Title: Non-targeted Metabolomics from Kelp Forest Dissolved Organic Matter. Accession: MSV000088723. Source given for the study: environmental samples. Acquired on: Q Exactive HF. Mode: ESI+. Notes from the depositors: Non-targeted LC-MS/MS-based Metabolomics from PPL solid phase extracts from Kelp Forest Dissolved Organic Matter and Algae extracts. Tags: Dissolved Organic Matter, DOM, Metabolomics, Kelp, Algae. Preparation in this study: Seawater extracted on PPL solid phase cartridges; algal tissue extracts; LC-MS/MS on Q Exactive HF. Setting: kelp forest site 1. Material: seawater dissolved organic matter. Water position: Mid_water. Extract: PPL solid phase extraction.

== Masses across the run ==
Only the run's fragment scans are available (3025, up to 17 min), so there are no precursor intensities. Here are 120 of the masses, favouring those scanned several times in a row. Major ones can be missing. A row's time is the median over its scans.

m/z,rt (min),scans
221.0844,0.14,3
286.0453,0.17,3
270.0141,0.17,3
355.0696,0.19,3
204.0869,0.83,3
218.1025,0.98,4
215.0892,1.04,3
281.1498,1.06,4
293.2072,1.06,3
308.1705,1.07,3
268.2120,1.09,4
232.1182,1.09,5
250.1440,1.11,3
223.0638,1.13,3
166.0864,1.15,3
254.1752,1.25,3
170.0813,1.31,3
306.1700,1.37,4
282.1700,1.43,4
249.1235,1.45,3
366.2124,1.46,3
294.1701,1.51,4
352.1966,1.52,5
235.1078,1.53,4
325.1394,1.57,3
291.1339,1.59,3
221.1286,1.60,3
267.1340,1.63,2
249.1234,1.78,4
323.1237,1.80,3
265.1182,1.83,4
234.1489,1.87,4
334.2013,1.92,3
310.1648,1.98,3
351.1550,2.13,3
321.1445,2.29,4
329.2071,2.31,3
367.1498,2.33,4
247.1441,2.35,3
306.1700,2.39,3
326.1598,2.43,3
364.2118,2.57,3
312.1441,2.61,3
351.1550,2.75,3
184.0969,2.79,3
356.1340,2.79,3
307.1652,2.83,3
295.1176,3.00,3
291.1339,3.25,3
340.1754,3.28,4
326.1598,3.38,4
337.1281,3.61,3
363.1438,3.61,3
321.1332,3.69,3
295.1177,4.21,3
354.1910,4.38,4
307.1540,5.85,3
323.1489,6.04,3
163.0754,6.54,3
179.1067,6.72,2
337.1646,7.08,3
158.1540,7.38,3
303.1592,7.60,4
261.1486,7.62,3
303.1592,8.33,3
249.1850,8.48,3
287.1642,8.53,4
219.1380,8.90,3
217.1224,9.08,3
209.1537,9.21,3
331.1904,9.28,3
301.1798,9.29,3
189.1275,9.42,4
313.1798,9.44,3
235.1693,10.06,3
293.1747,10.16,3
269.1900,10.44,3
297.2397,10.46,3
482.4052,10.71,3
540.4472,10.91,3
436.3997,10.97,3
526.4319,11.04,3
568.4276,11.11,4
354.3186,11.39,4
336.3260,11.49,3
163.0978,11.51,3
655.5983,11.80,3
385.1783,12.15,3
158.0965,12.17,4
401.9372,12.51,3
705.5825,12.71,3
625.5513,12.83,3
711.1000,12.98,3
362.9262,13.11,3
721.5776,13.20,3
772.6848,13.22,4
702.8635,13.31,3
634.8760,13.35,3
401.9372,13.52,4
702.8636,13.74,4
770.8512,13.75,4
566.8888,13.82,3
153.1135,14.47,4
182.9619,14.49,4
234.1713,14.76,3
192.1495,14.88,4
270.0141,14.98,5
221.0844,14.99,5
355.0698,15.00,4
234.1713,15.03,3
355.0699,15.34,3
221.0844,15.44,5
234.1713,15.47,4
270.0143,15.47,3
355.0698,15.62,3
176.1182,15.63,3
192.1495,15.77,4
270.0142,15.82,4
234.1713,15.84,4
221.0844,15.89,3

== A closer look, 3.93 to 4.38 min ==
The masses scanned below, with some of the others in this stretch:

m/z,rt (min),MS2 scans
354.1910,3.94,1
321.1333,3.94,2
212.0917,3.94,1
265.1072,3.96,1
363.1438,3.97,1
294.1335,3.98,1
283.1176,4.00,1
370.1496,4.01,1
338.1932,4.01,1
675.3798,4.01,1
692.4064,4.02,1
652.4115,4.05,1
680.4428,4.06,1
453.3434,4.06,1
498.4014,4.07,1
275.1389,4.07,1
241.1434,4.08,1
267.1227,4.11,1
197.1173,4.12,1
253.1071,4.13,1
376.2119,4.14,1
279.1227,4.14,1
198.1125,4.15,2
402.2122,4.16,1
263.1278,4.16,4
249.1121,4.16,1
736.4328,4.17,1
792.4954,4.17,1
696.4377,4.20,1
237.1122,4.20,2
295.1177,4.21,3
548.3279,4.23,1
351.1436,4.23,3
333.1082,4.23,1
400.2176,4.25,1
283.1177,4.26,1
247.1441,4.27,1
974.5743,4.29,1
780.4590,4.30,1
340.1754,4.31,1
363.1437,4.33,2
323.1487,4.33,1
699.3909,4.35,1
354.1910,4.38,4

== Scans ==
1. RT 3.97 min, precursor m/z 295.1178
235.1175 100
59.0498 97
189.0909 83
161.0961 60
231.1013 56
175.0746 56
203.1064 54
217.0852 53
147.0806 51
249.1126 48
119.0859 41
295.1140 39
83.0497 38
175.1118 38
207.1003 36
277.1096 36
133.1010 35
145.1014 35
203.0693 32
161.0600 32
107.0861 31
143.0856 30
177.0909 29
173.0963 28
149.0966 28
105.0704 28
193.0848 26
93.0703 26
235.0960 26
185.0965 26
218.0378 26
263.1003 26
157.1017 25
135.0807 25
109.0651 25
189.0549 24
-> Ion C15H19O6+, likely [M+H]+ of C15H18O6; structure open. Estimated probability 0.90.

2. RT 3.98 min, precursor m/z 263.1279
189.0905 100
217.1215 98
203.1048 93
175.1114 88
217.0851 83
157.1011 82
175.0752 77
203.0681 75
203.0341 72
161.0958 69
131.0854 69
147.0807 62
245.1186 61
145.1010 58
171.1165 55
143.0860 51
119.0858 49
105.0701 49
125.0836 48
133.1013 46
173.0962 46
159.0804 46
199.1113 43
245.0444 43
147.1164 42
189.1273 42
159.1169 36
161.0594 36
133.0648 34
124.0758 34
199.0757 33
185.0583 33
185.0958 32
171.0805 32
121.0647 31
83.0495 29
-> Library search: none. No formula scored well. Neutral losses: H2O to 245.1186, CH2O2 + H2O to 199.1113, C2H2O3 to 189.1273, C5H8O4 to 131.0854. Fragments with one fitting formula: 157.1011 C12H13+, 143.0860 C11H11+, 131.0854 C10H11+, 119.0858 C9H11+, 105.0701 C8H9+.

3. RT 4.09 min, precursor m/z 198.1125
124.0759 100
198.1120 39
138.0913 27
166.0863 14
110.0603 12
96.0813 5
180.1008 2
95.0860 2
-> Ion C10H16NO3+, likely [M+H]+ of C10H15NO3; structure open. Estimated probability 0.73.

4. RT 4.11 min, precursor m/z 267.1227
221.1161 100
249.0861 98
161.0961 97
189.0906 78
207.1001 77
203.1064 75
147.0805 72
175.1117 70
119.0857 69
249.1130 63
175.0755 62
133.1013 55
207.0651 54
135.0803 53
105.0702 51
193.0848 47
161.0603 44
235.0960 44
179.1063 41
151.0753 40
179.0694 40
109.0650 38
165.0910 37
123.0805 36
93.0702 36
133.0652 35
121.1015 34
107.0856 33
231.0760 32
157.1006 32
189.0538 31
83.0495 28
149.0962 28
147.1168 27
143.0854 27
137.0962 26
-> Ion C14H19O5+, likely [M+H]+ of C14H18O5; structure open. Estimated probability 0.87.
Ranked candidates for C14H18O5 [M+H]+: 0.18 CC1C(=O)OC2C(=O)C3(CCC(=O)O3)C(C)CCC12; 0.82 other

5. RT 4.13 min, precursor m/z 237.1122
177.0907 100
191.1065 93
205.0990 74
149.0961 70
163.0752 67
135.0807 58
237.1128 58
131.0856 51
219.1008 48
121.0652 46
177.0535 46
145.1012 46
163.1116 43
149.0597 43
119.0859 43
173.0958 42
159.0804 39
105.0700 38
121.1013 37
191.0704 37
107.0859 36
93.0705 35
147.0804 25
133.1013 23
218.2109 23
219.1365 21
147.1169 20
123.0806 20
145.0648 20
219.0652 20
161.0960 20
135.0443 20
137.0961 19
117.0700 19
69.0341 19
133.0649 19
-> Ion formula C13H17O4+; adduct and structure open. Estimated probability 1.00.

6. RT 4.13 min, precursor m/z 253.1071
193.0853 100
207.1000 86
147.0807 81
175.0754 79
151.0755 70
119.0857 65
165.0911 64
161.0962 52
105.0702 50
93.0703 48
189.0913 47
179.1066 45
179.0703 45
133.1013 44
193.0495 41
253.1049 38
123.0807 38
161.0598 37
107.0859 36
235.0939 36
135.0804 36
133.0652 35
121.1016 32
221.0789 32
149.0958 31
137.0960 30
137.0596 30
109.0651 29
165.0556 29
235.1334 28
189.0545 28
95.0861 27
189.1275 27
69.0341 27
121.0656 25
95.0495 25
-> Ion formula C13H17O5+; adduct and structure open. Estimated probability 1.00.

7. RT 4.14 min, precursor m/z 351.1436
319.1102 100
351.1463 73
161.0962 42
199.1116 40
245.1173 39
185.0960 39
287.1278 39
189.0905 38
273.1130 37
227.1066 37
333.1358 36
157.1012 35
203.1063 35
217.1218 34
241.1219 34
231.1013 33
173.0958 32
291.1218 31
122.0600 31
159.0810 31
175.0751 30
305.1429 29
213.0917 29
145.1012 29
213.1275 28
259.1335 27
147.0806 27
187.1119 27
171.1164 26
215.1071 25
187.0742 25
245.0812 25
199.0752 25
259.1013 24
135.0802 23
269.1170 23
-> Ion C18H23O7+, likely [M+H]+ of C18H22O7; structure open. A better scan would help confirm this. Estimated probability 0.85.

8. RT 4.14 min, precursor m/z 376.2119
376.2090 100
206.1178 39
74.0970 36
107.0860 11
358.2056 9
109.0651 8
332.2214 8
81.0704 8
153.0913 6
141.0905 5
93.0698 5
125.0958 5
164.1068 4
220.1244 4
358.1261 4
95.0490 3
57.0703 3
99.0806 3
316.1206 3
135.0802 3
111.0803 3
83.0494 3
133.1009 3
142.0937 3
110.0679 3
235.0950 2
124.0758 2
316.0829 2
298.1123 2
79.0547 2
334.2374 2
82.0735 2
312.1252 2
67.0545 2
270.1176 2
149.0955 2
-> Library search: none. Formula candidates: C21H30NO5+, score 0.72. Fragments with one fitting formula: 109.0651 C7H9O+, 107.0860 C8H11+, 93.0698 C7H9+, 81.0704 C6H9+, 74.0970 C4H12N+.

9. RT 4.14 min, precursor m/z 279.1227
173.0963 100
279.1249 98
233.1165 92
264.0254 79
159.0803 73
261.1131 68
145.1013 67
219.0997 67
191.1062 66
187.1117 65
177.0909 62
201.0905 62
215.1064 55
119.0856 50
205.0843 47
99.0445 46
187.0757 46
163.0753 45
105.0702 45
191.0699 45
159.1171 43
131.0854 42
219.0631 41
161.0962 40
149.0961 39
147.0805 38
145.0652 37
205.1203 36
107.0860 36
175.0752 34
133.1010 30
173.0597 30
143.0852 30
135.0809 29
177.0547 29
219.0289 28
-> Ion formula C15H19O5+; adduct and structure open. Estimated probability 1.00.

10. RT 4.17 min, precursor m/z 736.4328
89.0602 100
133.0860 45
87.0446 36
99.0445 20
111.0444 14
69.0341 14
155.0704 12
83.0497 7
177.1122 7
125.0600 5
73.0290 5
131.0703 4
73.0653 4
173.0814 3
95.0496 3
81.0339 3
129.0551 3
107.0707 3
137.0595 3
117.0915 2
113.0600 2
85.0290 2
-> Ion C32H66NO17+, likely [M+NH4]+ of C32H62O17; structure open. Estimated probability 0.88.
Ranked candidates for C32H62O17 [M+NH4]+: 0.12 OCCOCCOCCOCCOCCOCCOCCOC1COC2C(OCCOCCOCCOCCOCCOCCO)COC12 (in silico); 0.88 other

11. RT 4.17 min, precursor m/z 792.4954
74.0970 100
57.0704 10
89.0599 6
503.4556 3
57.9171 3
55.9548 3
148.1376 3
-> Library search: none. No formula scored well. Fragments with one fitting formula: 89.0599 C4H9O2+, 74.0970 C4H12N+, 57.0704 C4H9+.

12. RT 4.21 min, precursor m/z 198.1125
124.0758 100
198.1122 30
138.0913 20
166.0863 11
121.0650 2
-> Ion C10H16NO3+, likely [M+H]+ of C10H15NO3; structure open. Estimated probability 0.73.

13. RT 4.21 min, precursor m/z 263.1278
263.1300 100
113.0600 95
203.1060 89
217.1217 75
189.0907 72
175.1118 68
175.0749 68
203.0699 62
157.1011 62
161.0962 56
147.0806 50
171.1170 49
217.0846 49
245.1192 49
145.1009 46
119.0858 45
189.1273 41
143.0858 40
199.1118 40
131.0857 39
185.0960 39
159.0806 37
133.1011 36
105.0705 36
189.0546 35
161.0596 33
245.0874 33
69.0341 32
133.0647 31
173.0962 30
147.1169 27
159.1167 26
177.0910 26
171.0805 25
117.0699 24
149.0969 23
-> Ion formula C15H19O4+; adduct and structure open. Estimated probability 1.00.

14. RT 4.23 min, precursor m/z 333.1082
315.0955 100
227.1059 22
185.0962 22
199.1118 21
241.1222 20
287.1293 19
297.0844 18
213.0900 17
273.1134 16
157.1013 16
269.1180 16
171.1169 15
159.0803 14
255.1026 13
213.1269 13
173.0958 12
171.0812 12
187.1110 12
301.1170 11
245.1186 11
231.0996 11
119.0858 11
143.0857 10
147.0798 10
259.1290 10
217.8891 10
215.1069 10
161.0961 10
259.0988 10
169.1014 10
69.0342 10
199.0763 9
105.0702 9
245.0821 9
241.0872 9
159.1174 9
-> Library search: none. No formula scored well. Fragments with one fitting formula: 171.1169 C13H15+, 161.0961 C11H13O+, 157.1013 C12H13+, 143.0857 C11H11+, 119.0858 C9H11+.

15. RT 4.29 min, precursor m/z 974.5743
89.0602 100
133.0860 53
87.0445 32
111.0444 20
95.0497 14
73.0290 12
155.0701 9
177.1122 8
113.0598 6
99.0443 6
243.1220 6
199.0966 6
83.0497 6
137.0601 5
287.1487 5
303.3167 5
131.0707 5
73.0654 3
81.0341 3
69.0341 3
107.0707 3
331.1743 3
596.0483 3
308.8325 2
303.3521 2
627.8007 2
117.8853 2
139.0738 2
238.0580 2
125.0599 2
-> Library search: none. No formula scored well. Fragments with one fitting formula: 133.0860 C6H13O3+, 111.0444 C6H7O2+, 95.0497 C6H7O+, 89.0602 C4H9O2+, 87.0445 C4H7O2+.

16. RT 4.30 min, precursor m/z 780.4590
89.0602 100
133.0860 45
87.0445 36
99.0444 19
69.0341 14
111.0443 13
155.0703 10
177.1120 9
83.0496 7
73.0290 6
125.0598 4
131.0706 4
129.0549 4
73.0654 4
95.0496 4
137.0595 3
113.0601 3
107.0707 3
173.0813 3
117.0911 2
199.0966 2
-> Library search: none. No formula scored well. Fragments with one fitting formula: 133.0860 C6H13O3+, 99.0444 C5H7O2+, 89.0602 C4H9O2+, 87.0445 C4H7O2+, 69.0341 C4H5O+.

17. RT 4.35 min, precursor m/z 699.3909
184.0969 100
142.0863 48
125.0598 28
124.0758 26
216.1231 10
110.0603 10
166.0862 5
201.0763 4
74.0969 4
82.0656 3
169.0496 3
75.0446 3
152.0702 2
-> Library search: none. No formula scored well. Fragments with one fitting formula: 142.0863 C7H12NO2+, 125.0598 C7H9O2+, 124.0758 C7H10NO+, 110.0603 C6H8NO+.

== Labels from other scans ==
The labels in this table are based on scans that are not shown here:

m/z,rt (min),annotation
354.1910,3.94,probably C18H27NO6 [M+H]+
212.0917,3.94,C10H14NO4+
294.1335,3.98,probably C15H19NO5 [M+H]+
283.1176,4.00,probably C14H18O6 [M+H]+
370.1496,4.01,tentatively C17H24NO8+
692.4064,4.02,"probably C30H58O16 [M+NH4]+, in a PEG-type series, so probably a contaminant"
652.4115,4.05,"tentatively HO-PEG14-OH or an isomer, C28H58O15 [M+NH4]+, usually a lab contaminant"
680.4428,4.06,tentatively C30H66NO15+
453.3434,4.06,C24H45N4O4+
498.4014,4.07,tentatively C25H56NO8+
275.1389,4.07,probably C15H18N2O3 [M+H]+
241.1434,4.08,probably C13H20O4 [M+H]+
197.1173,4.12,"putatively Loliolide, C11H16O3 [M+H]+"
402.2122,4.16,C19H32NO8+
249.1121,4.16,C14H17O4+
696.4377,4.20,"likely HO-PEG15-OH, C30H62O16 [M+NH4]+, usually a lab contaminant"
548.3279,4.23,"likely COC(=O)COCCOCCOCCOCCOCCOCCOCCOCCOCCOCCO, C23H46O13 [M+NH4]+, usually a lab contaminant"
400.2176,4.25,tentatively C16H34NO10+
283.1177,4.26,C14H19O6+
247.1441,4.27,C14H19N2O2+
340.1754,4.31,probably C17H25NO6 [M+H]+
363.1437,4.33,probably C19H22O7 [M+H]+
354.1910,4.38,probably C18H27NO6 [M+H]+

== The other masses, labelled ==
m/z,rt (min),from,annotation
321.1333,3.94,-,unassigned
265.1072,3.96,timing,probably [M+H-H2O]+ of the molecule that gives 283.1176 (C14H18O6)
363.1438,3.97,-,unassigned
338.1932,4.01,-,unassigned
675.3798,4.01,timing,"probably [M+H]+ of the molecule that gives 692.4064 (C30H58O16), in a PEG-type series, so probably a contaminant"
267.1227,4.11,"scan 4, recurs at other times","probably C14H18O5 [M+H]+ (perhaps background, or a peak's tail)"
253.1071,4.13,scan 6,C13H17O5+
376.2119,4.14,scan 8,unassigned
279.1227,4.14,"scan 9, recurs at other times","C15H19O5+ (perhaps background, or a peak's tail)"
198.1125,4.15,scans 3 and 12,probably C10H15NO3 [M+H]+
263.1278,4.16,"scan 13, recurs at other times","C15H19O4+ (perhaps background, or a peak's tail)"
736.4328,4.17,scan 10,"probably C32H62O17 [M+NH4]+, in a PEG-type series, so probably a contaminant"
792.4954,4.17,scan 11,unassigned
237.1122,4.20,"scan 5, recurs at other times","C13H17O4+ (perhaps background, or a peak's tail)"
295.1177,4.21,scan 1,probably C15H18O6 [M+H]+
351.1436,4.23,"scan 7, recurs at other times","probably C18H22O7 [M+H]+ (perhaps background, or a peak's tail)"
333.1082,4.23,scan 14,unassigned
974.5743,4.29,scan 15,unassigned
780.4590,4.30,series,"likely a PEG-type polymer or detergent, in a series 44.026 Da apart in neutral mass"
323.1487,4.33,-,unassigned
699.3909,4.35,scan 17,unassigned

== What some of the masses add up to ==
- At 4.00 min, 2 masses probably come from one molecule, C14H18O6: 283.1176 [M+H]+ and 265.1072 [M+H-H2O]+.
- At 4.02 min, 2 masses probably come from one molecule, C30H58O16, in a PEG-type series, so probably a contaminant: 692.4064 [M+NH4]+ and 675.3798 [M+H]+.